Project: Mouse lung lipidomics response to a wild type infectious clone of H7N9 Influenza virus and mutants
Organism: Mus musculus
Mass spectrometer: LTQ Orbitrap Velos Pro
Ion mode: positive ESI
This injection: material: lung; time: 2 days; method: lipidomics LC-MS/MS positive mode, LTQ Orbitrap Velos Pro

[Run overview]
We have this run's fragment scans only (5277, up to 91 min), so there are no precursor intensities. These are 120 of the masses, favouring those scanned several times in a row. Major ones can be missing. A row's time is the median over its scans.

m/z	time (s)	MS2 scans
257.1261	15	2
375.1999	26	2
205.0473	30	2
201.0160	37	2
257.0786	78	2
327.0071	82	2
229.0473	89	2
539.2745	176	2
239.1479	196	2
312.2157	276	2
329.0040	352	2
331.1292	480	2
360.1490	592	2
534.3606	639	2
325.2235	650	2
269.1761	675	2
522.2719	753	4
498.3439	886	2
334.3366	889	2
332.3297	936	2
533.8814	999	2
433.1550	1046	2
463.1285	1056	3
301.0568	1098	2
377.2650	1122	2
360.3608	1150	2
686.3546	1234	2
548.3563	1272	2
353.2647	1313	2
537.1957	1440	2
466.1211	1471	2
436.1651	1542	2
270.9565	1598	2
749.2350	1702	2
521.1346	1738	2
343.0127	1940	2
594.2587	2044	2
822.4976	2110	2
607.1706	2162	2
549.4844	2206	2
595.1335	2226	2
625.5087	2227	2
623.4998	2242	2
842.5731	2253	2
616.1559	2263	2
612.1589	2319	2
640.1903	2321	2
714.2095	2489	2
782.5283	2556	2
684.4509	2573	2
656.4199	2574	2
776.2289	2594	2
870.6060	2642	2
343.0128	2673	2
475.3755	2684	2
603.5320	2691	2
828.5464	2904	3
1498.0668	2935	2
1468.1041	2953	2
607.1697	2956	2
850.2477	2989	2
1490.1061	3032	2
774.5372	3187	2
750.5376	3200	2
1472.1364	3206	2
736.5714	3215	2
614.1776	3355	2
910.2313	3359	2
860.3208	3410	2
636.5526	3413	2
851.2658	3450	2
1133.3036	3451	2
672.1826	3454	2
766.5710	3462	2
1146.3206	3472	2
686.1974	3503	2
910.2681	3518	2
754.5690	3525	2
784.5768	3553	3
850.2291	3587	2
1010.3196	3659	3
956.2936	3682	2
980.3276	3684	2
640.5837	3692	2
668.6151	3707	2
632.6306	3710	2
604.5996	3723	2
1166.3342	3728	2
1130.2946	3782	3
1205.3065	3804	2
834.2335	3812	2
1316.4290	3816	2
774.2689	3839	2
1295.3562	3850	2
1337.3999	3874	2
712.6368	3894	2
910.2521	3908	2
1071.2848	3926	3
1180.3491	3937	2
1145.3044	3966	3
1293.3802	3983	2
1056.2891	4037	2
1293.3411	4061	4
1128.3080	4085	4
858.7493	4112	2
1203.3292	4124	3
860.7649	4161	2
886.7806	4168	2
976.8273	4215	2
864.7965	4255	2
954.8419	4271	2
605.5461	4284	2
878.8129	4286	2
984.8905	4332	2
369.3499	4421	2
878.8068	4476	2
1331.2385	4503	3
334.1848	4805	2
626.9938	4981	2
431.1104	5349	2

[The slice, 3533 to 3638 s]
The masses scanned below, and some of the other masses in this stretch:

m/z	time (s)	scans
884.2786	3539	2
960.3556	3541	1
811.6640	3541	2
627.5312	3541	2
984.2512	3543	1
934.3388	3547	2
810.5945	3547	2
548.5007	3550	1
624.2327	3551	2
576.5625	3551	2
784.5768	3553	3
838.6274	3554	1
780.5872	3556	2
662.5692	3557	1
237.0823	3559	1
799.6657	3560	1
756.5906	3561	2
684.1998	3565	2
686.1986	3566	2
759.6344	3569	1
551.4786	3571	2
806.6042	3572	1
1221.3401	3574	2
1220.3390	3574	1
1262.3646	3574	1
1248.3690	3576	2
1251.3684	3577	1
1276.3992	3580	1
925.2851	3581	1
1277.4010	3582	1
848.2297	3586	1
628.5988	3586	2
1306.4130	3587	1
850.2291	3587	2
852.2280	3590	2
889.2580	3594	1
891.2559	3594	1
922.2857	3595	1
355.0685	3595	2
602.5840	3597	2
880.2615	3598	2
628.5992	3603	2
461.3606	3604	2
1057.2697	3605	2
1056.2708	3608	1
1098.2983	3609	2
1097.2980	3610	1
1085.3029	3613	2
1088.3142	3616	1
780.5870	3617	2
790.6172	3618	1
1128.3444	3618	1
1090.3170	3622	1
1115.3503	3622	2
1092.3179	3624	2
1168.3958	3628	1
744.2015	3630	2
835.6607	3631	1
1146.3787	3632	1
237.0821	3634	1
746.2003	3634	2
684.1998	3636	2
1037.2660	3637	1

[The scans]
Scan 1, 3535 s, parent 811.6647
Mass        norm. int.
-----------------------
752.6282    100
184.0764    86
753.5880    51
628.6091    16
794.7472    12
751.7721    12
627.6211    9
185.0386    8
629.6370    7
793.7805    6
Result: Likely the lipid SM 42:3;O2 (C47H91N2O6P, [M+H]+).
Peaks:
- 752.6282: C45H87NO5P+ (C2H5NO lost)
- 753.5880: C43H82N2O6P+ (C4H10 lost)

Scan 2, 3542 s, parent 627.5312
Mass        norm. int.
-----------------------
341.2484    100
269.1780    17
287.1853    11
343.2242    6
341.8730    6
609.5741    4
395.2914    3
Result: Composition C41H71O4+; not identified further. A better scan would help confirm this.

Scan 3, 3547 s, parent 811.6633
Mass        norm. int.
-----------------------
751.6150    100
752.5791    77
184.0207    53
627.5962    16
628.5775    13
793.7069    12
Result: Ion formula probably C47H92N2O6P+. A better scan would help confirm this.

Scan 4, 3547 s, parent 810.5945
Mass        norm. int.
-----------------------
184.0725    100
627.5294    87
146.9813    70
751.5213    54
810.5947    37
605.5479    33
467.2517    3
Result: Ion formula probably C46H85NO8P+. This spectrum alone may not be enough to confirm it.
Peaks:
- 184.0725: C5H15NO4P+
- 605.5479: C39H73O4+
- 627.5294: C41H71O4+
- 751.5213: C43H76O8P+ (C3H9N lost)
- 810.5947: precursor

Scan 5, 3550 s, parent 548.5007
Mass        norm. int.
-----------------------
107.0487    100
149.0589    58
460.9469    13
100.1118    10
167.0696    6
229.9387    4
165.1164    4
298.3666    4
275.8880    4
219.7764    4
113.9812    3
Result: Likely Irganox 1076, CCCCCCCCCCCCCCCCCCOC(=O)CCc1cc(C(C)(C)C)c(O)c(C(C)(C)C)c1 or a close isomer (C35H62O3, [M+NH4]+). Class: Fatty Acyls.
Structure candidates for C35H62O3 [M+NH4]+, most likely first:
- Irganox 1076, CCCCCCCCCCCCCCCCCCOC(=O)CCc1cc(C(C)(C)C)c(O)c(C(C)(C)C)c1, p=33%
- CCCCCCCCCCCC(CCCCCC)OC(=O)CCc1cc(C(C)(C)C)c(O)c(C(C)(C)C)c1, p=5%
- something else, p=62%
Peaks:
- 107.0487: C7H7O+
- 149.0589: C9H9O2+
- 167.0696: C9H11O3+

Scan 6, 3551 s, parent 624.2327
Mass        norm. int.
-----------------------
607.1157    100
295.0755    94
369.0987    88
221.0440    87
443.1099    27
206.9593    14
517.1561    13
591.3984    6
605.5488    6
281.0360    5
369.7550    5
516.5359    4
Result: Reads as siloxane background ion. A better scan would help confirm this.

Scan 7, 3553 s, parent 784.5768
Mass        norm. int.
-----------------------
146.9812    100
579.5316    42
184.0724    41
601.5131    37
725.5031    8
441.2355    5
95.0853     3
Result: Ion formula probably C42H84NNaO8P+. Class: Glycerophospholipids.
Peaks:
- 146.9812: C2H5NaO4P+
- 441.2355: C21H39NaO6P+
- 601.5131: C37H70NaO4+
- 725.5031: C39H75NaO8P+ (C3H9N lost)

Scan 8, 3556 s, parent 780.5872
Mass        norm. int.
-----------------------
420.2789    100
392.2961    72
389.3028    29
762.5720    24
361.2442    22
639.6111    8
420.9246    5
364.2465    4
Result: Ion formula probably C45H83NO7P+. Class: Glycerophospholipids.
Peaks:
- 389.3028: C25H41O3+

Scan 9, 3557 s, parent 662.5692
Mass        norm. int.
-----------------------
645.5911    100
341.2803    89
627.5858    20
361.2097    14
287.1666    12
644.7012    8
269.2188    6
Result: Composition C41H76NO5+; not identified further. A better scan would help confirm this. Much of the strong signal is not assigned to this ion.

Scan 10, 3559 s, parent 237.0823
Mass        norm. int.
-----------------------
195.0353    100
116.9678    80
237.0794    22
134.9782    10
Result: Reads as inorganic or metal-containing ion.

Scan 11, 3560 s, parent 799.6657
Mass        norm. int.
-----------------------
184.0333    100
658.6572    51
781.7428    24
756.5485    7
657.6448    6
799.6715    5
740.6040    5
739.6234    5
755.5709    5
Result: Ion formula probably C46H92N2O6P+. A better scan would help confirm this. Much of the strong signal is not assigned to this ion.

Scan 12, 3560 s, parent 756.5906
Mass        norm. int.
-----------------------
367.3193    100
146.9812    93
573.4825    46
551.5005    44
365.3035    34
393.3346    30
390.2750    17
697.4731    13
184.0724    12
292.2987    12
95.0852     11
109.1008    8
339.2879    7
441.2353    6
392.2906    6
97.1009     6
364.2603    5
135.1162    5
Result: Ion formula probably C43H83NO7P+.
Peaks:
- 95.0852: C7H11+
- 97.1009: C7H13+
- 109.1008: C8H13+
- 135.1162: C10H15+
- 184.0724: C5H15NO4P+
- 292.2987: C20H38N+
- 339.2879: C21H39O3+
- 365.3035: C23H41O3+
- 367.3193: C23H43O3+
- 390.2750: C20H41NO4P+
- 392.2906: C20H43NO4P+
- 393.3346: C25H45O3+
- 551.5005: C35H67O4+
- 573.4825: C37H65O4+

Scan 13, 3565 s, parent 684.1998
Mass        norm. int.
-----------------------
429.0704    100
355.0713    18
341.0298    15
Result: Reads as siloxane background ion. A better scan would help confirm this.

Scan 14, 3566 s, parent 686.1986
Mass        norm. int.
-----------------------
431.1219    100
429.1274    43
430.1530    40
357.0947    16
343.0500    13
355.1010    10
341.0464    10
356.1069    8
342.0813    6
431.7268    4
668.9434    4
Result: Reads as siloxane background ion. A better scan would help confirm this.

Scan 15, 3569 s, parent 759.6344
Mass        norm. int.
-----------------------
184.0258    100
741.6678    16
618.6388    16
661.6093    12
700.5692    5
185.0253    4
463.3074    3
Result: Ion formula probably C43H88N2O6P+. A better scan would help confirm this.

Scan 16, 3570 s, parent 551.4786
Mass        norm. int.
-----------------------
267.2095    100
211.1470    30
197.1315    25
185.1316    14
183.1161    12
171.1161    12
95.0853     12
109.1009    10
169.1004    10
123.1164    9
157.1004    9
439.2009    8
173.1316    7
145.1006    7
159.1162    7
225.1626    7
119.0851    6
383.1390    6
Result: Ion formula probably C38H63O2+.
Structure candidates for C38H62O2 [M+H]+, most likely first:
- CCCCCCCCCCCCCCCCCC(=O)OCC=C(C)C=CC=C(C)C=CC1=C(C)C=CCC1(C)C (in silico), p=18%
- something else, p=82%
Peaks:
- 95.0853: C7H11+
- 109.1009: C8H13+
- 119.0851: C9H11+
- 123.1164: C9H15+
- 145.1006: C11H13+
- 157.1004: C12H13+
- 159.1162: C12H15+
- 169.1004: C13H13+
- 171.1161: C13H15+
- 173.1316: C13H17+
- 183.1161: C14H15+
- 185.1316: C14H17+
- 197.1315: C15H17+
- 211.1470: C16H19+
- 225.1626: C17H21+
- 267.2095: C20H27+

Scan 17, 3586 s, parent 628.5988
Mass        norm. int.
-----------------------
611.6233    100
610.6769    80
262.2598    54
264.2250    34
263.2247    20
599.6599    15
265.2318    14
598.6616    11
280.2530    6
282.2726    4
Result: Composition C42H78NO2+; not identified further. A better scan would help confirm this. Much of the strong signal is not assigned to this ion.

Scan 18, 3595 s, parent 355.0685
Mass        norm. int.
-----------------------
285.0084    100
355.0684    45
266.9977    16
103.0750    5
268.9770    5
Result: Reads as siloxane background ion.

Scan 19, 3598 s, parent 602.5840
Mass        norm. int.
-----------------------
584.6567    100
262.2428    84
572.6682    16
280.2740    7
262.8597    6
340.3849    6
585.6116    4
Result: Composition C40H76NO2+; not identified further. A better scan would help confirm this. Much of the strong signal is not assigned to this ion.

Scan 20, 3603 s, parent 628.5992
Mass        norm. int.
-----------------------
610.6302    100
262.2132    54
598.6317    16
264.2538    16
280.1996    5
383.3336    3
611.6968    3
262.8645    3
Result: Composition C42H78NO2+; not identified further. A better scan would help confirm this. Much of the strong signal is not assigned to this ion.

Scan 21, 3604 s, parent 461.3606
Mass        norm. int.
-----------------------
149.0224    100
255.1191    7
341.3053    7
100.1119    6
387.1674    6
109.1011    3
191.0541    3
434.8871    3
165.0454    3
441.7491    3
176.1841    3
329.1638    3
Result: Ion C29H49O4+, likely [M+H]+ of C29H48O4; structure open. Class: Benzene and substituted derivatives.
Structure candidates for C29H48O4 [M+H]+, most likely first:
- 1-O-decyl 2-O-undecyl benzene-1,2-dicarboxylate, CCCCCCCCCCCOC(=O)c1ccccc1C(=O)OCCCCCCCCCC, p=16%
- 2-henicosoxycarbonylbenzoic acid, CCCCCCCCCCCCCCCCCCCCCOC(=O)c1ccccc1C(=O)O, p=10%
- 2-O-heptan-2-yl 1-O-tetradecyl benzene-1,2-dicarboxylate, CCCCCCCCCCCCCCOC(=O)c1ccccc1C(=O)OC(C)CCCCC, p=3%
- something else, p=71%
Peaks:
- 149.0224: C8H5O3+
- 341.3053: C21H41O3+

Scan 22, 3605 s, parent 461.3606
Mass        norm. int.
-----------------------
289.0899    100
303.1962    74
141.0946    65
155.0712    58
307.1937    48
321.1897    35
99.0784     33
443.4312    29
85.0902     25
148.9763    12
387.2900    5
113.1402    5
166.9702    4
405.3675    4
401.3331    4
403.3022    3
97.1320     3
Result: Composition C29H49O4+; not identified further. A better scan would help confirm this. Much of the strong signal is not assigned to this ion.

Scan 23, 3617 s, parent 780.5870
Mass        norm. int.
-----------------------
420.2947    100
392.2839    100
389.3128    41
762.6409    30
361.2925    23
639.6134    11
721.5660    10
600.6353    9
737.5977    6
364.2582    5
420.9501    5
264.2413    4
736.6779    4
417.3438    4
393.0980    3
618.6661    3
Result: Composition C45H83NO7P+; not identified further. A better scan would help confirm this.

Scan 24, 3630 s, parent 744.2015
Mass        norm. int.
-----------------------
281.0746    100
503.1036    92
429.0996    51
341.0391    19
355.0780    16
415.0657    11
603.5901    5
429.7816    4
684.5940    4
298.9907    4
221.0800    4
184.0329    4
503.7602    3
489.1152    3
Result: Reads as siloxane background ion. A better scan would help confirm this.

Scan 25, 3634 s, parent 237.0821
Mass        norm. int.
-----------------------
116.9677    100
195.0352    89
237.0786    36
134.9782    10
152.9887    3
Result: Reads as inorganic or metal-containing ion.

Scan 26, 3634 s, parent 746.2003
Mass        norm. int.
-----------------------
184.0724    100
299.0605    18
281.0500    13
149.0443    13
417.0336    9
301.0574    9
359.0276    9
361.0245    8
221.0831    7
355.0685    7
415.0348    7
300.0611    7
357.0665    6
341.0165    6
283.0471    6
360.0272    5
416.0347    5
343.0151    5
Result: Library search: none. Ranked ion formulas (unconfirmed): C24H44NO23S+, score 0.12.

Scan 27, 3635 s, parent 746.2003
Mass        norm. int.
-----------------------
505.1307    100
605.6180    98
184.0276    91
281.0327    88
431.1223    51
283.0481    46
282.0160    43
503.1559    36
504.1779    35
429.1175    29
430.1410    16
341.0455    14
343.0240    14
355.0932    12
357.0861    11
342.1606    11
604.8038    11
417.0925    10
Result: Reads as siloxane background ion. A better scan would help confirm this.

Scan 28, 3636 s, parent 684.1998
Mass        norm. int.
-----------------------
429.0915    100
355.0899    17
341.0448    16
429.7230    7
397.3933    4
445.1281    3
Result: Reads as siloxane background ion. A better scan would help confirm this.

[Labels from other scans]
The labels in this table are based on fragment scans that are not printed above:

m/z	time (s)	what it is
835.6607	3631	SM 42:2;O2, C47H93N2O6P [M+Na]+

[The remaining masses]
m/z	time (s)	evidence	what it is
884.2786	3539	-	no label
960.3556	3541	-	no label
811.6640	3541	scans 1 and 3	likely SM 42:3;O2, C47H91N2O6P [M+H]+
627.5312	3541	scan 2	probably C41H71O4+
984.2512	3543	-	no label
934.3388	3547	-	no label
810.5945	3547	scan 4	tentatively C46H85NO8P+
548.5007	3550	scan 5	likely Irganox 1076 or an isomer, C35H62O3 [M+NH4]+, usually a lab contaminant
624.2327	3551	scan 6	probably a siloxane background ion
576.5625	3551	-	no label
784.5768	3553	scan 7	tentatively C42H84NNaO8P+
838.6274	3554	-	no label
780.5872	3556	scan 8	tentatively C45H83NO7P+
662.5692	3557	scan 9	probably C41H76NO5+ (the spectrum may be mixed)
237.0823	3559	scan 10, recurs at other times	probably an inorganic or metal-containing ion (perhaps background, or a peak's tail)
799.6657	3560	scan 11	tentatively C46H92N2O6P+ (the spectrum may be mixed)
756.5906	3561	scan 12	tentatively C43H83NO7P+
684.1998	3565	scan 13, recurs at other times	probably a siloxane background ion (perhaps background, or a peak's tail)
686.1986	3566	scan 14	probably a siloxane background ion
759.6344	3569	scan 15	tentatively C43H88N2O6P+
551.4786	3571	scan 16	tentatively C38H63O2+
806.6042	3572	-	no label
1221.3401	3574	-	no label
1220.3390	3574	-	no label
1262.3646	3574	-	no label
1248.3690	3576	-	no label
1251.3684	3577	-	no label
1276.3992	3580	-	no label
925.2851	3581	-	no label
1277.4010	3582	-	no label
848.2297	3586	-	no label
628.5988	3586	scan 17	probably C42H78NO2+ (the spectrum may be mixed)
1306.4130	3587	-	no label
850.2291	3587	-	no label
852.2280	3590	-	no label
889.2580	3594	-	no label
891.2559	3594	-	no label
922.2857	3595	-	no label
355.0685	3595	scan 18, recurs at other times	probably a siloxane background ion (perhaps background, or a peak's tail)
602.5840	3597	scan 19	probably C40H76NO2+ (the spectrum may be mixed)
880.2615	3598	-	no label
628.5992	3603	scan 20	probably C42H78NO2+ (the spectrum may be mixed)
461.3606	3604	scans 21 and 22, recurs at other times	probably C29H48O4 [M+H]+ (perhaps background, or a peak's tail)
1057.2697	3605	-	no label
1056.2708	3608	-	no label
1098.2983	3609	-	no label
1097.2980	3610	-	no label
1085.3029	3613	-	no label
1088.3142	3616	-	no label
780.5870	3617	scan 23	probably C45H83NO7P+
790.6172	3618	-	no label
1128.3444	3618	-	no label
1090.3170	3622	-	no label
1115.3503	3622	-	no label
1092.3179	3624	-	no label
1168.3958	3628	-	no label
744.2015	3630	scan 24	probably a siloxane background ion
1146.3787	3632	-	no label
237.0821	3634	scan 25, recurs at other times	probably an inorganic or metal-containing ion (perhaps background, or a peak's tail)
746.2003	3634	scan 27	probably a siloxane background ion
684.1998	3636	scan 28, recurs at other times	probably a siloxane background ion (perhaps background, or a peak's tail)
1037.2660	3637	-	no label